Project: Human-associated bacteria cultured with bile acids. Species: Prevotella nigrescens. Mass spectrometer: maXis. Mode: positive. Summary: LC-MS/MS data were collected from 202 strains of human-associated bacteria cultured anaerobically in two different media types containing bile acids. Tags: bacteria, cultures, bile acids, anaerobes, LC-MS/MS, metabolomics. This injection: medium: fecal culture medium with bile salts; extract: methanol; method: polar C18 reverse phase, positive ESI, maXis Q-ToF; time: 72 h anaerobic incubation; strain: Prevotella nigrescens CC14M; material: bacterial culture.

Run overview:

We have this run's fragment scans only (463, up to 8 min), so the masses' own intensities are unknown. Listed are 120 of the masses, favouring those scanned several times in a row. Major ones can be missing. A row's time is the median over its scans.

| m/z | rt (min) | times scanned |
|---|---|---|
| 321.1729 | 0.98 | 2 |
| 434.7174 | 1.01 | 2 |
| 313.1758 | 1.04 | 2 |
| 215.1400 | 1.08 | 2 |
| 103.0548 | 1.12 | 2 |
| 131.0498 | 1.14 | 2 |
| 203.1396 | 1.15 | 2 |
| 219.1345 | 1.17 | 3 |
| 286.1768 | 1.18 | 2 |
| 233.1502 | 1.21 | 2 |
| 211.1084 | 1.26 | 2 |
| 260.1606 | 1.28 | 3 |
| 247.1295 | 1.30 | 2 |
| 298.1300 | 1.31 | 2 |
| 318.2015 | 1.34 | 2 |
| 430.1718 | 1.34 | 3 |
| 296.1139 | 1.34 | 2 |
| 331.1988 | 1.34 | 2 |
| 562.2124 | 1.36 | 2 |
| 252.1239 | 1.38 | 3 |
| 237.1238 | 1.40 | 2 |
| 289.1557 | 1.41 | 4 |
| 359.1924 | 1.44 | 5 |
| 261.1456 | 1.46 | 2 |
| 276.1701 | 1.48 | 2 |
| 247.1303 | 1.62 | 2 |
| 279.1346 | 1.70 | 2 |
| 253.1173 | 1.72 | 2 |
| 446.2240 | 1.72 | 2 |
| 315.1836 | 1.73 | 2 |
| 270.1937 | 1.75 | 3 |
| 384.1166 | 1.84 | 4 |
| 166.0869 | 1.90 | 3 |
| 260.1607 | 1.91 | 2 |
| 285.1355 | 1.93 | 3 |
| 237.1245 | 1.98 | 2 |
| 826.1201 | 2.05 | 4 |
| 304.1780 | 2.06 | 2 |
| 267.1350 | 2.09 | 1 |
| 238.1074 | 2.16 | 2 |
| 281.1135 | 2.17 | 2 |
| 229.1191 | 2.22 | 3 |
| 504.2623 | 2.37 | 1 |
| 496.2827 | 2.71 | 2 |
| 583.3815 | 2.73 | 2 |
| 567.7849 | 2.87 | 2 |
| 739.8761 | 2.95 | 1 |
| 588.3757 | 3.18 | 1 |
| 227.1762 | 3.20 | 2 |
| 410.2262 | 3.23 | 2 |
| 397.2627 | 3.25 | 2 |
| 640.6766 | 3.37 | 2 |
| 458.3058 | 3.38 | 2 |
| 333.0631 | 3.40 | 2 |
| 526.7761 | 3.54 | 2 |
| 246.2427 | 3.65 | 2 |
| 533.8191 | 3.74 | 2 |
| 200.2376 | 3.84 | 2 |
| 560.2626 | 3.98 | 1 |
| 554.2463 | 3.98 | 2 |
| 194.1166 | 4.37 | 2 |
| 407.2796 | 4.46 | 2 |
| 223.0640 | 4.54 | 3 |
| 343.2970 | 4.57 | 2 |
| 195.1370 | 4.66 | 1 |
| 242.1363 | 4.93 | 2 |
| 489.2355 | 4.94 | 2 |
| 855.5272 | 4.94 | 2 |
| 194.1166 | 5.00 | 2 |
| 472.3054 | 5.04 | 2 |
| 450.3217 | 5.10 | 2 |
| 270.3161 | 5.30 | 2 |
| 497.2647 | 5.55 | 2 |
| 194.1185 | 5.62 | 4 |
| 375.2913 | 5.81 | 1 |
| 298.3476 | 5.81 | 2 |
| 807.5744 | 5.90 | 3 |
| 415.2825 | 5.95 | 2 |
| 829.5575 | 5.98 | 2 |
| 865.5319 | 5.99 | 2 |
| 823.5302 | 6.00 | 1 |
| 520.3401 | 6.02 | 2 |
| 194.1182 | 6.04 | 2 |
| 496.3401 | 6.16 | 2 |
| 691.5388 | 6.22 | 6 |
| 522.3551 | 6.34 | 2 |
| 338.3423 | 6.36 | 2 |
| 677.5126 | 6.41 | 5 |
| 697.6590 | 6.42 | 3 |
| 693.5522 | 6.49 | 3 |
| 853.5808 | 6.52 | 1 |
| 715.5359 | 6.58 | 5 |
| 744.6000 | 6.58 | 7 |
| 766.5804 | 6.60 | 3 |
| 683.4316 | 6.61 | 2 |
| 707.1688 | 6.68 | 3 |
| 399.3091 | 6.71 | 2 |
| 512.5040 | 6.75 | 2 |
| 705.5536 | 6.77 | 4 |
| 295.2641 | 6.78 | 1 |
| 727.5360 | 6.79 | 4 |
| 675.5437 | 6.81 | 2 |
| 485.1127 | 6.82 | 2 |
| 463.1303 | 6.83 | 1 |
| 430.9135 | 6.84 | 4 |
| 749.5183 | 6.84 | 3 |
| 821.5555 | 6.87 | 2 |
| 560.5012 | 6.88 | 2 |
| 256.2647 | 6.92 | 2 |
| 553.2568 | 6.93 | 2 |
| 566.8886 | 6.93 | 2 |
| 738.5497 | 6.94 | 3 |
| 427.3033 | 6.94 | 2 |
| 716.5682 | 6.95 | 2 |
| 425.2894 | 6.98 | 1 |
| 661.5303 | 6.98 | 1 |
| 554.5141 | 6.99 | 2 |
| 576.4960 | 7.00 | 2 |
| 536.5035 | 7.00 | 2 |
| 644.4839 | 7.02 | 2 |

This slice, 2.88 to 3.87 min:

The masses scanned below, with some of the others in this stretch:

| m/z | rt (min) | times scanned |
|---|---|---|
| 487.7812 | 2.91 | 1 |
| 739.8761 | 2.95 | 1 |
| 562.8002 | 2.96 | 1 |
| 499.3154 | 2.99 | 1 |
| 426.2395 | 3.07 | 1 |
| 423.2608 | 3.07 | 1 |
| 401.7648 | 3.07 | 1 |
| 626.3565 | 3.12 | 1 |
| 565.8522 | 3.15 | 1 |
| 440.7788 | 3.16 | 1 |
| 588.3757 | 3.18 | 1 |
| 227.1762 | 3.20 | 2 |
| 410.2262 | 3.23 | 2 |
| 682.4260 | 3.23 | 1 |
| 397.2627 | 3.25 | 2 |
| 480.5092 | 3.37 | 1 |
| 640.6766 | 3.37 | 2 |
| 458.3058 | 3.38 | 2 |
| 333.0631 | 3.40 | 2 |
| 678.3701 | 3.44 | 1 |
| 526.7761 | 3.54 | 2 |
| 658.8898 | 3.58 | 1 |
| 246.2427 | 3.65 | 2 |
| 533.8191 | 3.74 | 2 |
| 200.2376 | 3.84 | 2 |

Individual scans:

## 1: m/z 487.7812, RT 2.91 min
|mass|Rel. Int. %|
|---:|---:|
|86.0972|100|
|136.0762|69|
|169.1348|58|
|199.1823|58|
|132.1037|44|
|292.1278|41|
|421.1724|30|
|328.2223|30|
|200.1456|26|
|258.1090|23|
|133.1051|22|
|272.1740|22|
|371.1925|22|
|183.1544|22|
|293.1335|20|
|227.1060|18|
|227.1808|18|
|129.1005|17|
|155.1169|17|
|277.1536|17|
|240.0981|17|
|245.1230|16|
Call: By mass alone: 169.1348 C9H17N2O+, 86.0972 C5H12N+. No formula scored well. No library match.

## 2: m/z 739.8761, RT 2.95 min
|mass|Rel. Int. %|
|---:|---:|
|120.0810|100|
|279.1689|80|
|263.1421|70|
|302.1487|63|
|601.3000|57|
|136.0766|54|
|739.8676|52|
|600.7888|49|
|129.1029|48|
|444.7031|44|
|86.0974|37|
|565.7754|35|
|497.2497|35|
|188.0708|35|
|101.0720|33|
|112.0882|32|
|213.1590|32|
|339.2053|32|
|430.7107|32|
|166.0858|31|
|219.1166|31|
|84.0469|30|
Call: By mass alone: 136.0766 C8H10NO+, 120.0810 C8H10N+, 101.0720 C4H9N2O+, 86.0974 C5H12N+. No formula scored well. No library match.

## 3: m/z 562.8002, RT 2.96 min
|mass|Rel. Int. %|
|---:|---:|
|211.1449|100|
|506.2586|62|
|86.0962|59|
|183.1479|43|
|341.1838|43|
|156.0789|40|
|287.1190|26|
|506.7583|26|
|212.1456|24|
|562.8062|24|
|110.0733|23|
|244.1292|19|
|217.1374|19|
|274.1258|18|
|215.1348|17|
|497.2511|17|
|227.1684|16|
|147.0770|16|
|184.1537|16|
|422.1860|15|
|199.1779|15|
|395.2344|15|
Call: By mass alone: 147.0770 C5H11N2O3+, 86.0962 C5H12N+. No formula scored well. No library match.

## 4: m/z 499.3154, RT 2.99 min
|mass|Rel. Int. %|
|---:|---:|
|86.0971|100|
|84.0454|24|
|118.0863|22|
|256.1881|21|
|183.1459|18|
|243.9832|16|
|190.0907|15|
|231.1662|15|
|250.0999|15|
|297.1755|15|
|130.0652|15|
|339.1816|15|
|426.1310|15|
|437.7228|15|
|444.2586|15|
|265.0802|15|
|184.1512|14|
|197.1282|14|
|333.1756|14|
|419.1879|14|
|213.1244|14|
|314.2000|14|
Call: By mass alone: 130.0652 C9H8N+, 118.0863 C5H12NO2+, 86.0971 C5H12N+, 84.0454 C4H6NO+. No formula scored well. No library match.

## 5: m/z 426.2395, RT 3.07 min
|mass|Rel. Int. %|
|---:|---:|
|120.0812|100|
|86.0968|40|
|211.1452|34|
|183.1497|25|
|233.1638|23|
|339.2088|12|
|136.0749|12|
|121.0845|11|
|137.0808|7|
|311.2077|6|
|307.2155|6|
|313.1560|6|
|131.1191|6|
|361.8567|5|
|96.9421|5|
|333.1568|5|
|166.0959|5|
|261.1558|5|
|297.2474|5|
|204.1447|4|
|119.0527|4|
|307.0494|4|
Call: Likely formula C24H31N3O4 ([M+H]+, ion C24H32N3O4+).
Ranked candidates for C24H31N3O4 [M+H]+:
Leu-Phe-Phe, CC(C)CC(N)C(=O)NC(Cc1ccccc1)C(=O)NC(Cc1ccccc1)C(=O)O: 0.21
Phe-Leu-Phe, CC(C)CC(NC(=O)C(N)Cc1ccccc1)C(=O)NC(Cc1ccccc1)C(=O)O: 0.19
Ile-Phe-Phe, CCC(C)C(N)C(=O)NC(Cc1ccccc1)C(=O)NC(Cc1ccccc1)C(=O)O: 0.05
Phe-Ile-Phe, CCC(C)C(NC(=O)C(N)Cc1ccccc1)C(=O)NC(Cc1ccccc1)C(=O)O: 0.04
Phe-Phe-Leu, CC(C)CC(NC(=O)C(Cc1ccccc1)NC(=O)C(N)Cc1ccccc1)C(=O)O: 0.04
other: 0.47
Peak formulas, by exact mass:
339.2088: C21H27N2O2+
313.1560: C18H21N2O3+
211.1452: C11H19N2O2+
183.1497: C10H19N2O+
137.0808: C5H13O4+
131.1191: C6H15N2O+
120.0812: C8H10N+
86.0968: C5H12N+

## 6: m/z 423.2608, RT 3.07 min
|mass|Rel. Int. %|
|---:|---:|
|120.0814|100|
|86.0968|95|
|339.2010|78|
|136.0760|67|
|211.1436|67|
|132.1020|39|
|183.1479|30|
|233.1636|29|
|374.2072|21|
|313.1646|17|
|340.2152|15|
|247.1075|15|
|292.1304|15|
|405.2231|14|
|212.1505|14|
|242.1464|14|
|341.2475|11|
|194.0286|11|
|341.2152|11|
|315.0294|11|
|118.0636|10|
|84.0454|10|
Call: Ion formula probably C21H35N4O5+.
Peak formulas, by exact mass:
374.2072: C20H28N3O4+
313.1646: C14H23N3O5+•
292.1304: C14H18N3O4+
247.1075: C13H15N2O3+
136.0760: C8H10NO+
132.1020: C6H14NO2+
120.0814: C8H10N+
86.0968: C5H12N+
84.0454: C4H6NO+

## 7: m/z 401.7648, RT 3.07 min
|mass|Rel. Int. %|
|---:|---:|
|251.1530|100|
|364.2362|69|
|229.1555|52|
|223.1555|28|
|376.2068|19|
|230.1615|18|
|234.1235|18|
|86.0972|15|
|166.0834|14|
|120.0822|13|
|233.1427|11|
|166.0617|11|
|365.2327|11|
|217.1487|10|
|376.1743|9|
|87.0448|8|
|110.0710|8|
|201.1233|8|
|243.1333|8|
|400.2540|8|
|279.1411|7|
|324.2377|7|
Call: By mass alone: 120.0822 C8H10N+, 110.0710 C5H8N3+, 87.0448 C4H7O2+, 86.0972 C5H12N+. No formula scored well. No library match.

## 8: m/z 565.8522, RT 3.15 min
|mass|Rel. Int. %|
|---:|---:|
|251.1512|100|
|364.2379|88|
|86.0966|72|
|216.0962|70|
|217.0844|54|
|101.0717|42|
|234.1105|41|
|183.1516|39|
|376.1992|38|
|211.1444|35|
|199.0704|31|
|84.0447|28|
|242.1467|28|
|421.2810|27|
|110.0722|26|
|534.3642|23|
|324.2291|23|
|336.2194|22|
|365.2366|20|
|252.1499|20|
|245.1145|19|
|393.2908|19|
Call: By mass alone: 101.0717 C4H9N2O+, 86.0966 C5H12N+, 84.0447 C4H6NO+. No formula scored well. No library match.

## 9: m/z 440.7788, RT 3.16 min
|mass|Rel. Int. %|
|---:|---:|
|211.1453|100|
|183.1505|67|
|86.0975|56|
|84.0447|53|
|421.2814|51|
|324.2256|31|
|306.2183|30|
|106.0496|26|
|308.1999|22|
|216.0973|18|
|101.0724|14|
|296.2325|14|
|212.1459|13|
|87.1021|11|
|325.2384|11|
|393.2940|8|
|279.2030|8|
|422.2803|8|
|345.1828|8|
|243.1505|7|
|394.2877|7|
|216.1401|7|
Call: By mass alone: 106.0496 C3H8NO3+, 86.0975 C5H12N+, 84.0447 C4H6NO+. No formula scored well. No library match.

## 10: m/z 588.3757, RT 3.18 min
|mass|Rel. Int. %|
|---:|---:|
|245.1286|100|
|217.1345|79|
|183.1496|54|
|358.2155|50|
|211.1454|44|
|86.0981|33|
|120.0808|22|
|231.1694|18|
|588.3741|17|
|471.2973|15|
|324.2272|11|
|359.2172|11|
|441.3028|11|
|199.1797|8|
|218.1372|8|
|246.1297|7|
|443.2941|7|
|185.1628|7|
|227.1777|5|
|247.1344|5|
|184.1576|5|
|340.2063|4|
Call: [M+H]+ of C31H49N5O6; a weak lead is CCC(C)C(NC(=O)C1CCCN1C(=O)C(N)Cc1ccccc1)C(=O)NC(CC(C)C)C(=O)NC(C(=O)O)C(C)C or something close to it. Class: Polypeptides.
Peak formulas, by exact mass:
588.3741: precursor
471.2973: C26H39N4O4+
443.2941: C26H39N2O4+
245.1286: C14H17N2O2+
227.1777: C12H23N2O2+
217.1345: C13H17N2O+
211.1454: C11H19N2O2+
183.1496: C10H19N2O+
120.0808: C8H10N+

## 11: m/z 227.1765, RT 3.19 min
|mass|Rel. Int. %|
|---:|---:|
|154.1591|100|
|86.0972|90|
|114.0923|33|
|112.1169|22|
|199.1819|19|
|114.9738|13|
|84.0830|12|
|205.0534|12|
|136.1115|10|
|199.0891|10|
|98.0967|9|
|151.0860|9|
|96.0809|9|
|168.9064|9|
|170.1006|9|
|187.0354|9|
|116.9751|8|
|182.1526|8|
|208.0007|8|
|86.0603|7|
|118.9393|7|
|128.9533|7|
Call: Likely formula C12H22N2O2 ([M+H]+, ion C12H23N2O2+). Class: Carboxylic acids and derivatives.
Ranked candidates for C12H22N2O2 [M+H]+:
Cyclo(L-leucyl-leucyl), CC(C)CC1NC(=O)C(CC(C)C)NC1=O: 0.16
other: 0.84
Peak formulas, by exact mass:
199.1819: C11H23N2O+
154.1591: C10H20N+
114.0923: C6H12NO+
98.0967: C6H12N+
96.0809: C6H10N+
86.0972: C5H12N+
86.0603: C4H8NO+

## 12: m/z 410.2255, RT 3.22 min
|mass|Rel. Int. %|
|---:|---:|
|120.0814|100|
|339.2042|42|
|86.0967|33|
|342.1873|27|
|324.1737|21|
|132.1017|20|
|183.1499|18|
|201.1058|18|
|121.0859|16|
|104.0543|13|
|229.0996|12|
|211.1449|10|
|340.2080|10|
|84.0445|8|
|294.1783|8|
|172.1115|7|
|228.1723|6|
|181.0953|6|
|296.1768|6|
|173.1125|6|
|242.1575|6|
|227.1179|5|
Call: By mass alone: 120.0814 C8H10N+, 86.0967 C5H12N+, 84.0445 C4H6NO+. No formula scored well. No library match.

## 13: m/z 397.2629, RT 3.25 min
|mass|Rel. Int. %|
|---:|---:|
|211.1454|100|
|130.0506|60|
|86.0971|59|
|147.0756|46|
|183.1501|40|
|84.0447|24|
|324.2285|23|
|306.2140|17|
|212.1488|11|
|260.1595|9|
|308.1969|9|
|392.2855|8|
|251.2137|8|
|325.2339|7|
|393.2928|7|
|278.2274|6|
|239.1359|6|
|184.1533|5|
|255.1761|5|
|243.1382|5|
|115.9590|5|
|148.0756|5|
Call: By mass alone: 130.0506 C5H8NO3+, 86.0971 C5H12N+, 84.0447 C4H6NO+. No formula scored well. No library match.

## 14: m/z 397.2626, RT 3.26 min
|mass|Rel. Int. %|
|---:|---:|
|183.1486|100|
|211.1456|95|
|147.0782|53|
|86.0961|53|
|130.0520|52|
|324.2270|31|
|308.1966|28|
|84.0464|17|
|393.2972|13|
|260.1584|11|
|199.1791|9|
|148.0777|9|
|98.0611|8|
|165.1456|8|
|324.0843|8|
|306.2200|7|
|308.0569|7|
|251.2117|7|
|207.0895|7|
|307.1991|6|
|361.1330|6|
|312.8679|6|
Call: By mass alone: 98.0611 C5H8NO+, 86.0961 C5H12N+. No formula scored well. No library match.

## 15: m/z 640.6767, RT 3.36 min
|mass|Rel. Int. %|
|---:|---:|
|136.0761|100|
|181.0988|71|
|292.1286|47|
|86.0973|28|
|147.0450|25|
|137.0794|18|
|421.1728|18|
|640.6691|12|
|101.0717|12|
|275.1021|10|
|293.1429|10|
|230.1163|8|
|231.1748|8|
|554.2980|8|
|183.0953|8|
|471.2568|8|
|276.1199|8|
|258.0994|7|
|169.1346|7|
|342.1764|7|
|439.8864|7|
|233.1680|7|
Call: By mass alone: 169.1346 C9H17N2O+, 101.0717 C4H9N2O+, 86.0973 C5H12N+. No formula scored well. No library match.

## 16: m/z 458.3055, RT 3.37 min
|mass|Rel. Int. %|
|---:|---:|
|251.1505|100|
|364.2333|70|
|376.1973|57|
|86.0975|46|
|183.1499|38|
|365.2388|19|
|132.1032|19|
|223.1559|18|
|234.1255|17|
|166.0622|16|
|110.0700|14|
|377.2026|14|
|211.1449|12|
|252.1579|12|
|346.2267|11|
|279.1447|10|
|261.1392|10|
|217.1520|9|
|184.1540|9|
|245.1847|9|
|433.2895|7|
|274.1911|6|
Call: By mass alone: 132.1032 C6H14NO2+, 86.0975 C5H12N+. No formula scored well. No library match.

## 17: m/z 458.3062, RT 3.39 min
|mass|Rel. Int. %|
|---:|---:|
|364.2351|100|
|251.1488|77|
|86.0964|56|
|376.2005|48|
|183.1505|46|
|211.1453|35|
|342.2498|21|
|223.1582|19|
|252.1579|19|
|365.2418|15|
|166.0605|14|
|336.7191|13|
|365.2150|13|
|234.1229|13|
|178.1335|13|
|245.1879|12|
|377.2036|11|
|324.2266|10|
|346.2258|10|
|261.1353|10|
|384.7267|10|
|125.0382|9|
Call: By mass alone: 86.0964 C5H12N+. No formula scored well. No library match.

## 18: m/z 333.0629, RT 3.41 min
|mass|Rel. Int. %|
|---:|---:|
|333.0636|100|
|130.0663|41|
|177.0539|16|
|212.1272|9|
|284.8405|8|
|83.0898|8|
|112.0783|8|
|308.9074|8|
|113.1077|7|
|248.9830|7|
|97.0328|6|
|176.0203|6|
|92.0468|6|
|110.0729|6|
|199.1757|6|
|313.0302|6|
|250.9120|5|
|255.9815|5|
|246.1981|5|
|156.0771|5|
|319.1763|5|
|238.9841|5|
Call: Composition C12H14N4NaO4S+; not identified further. This ion alone may not settle the call.

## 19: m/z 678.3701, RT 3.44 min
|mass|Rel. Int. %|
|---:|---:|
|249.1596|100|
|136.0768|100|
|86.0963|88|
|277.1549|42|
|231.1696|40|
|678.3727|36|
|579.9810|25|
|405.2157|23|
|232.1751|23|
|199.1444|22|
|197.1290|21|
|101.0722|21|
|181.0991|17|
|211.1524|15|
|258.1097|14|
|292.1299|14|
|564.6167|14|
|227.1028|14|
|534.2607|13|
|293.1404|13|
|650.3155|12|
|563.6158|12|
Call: By mass alone: 136.0768 C8H10NO+, 101.0722 C4H9N2O+, 86.0963 C5H12N+. No formula scored well. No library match.

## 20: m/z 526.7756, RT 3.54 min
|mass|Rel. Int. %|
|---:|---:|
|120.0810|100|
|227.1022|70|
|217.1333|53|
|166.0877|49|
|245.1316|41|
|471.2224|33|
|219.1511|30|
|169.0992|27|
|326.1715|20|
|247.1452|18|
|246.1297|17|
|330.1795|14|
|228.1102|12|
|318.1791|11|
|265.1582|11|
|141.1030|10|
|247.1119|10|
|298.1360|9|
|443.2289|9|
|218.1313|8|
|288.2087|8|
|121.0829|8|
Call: By mass alone: 166.0877 C9H12NO2+, 141.1030 C7H13N2O+, 120.0810 C8H10N+. No formula scored well. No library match.

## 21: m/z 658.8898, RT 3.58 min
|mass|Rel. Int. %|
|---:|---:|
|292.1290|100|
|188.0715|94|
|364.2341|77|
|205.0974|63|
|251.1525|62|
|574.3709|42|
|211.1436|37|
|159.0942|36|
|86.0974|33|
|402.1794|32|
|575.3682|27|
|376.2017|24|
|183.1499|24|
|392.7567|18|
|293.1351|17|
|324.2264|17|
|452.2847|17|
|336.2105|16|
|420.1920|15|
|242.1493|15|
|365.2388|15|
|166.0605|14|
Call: By mass alone: 86.0974 C5H12N+. No formula scored well. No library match.

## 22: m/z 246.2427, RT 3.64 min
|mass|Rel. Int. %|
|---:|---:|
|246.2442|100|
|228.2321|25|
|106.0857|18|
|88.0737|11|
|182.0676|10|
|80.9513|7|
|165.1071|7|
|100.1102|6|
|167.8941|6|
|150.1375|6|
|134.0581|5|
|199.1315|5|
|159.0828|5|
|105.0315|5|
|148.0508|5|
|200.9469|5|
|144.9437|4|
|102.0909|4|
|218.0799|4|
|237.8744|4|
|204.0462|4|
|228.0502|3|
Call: Composition C14H32NO2+; not identified further.

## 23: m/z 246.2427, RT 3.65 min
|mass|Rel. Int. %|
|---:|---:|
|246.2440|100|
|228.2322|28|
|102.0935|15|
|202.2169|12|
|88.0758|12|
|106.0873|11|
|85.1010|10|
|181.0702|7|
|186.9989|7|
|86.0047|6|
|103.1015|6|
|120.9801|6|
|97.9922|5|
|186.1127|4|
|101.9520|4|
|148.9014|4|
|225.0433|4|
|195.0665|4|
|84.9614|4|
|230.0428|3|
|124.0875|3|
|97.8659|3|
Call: Likely formula C14H31NO2 ([M+H]+, ion C14H32NO2+).

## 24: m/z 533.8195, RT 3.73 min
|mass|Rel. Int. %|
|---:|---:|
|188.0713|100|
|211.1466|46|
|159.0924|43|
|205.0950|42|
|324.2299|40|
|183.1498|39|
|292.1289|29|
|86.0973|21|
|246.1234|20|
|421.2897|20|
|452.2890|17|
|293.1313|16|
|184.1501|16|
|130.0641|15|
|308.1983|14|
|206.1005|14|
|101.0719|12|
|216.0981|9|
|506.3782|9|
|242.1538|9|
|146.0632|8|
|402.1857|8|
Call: By mass alone: 159.0924 C10H11N2+, 101.0719 C4H9N2O+, 86.0973 C5H12N+. No formula scored well. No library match.

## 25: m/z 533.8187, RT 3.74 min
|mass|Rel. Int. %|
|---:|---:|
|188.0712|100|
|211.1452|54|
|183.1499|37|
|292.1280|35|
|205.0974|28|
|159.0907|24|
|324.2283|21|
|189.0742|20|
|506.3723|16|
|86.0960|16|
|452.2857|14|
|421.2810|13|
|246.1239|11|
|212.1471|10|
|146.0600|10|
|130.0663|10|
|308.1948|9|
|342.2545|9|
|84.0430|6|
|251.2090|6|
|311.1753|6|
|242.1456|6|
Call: By mass alone: 130.0663 C9H8N+, 86.0960 C5H12N+. No formula scored well. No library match.

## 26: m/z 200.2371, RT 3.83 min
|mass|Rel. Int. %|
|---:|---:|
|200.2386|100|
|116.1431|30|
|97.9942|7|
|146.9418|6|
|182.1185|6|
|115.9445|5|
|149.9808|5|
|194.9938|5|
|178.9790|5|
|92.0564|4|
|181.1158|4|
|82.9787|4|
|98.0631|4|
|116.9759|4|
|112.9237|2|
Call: Ion formula probably C13H30N+.

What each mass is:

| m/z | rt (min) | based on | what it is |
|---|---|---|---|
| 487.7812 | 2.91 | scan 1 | unknown |
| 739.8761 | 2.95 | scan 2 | unknown |
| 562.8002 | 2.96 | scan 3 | unknown |
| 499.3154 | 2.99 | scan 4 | unknown |
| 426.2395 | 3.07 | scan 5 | probably C24H31N3O4 [M+H]+ |
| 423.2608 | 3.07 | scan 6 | tentatively C21H35N4O5+ |
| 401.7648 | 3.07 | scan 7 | unknown |
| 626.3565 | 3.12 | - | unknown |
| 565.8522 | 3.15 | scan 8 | unknown |
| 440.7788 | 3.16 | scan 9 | unknown |
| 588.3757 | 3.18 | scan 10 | tentatively CCC(C)C(NC(=O)C1CCCN1C(=O)C(N)Cc1ccccc1)C(=O)NC(CC(C)C)C(=O)NC(C(=O)O)C(C)C or an isomer, C31H49N5O6 [M+H]+ |
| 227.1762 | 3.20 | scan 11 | probably C12H22N2O2 [M+H]+ |
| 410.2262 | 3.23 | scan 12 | unknown |
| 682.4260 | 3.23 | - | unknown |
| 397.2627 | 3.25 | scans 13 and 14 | unknown |
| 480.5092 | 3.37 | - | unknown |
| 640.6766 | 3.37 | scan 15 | unknown |
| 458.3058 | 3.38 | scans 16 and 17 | unknown |
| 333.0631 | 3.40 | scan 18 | probably C12H14N4NaO4S+ |
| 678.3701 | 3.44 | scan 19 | unknown |
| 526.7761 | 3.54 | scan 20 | unknown |
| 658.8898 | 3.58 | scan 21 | unknown |
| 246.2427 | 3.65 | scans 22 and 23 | probably C14H31NO2 [M+H]+ |
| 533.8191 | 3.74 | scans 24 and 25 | unknown |
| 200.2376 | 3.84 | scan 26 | tentatively C13H30N+ |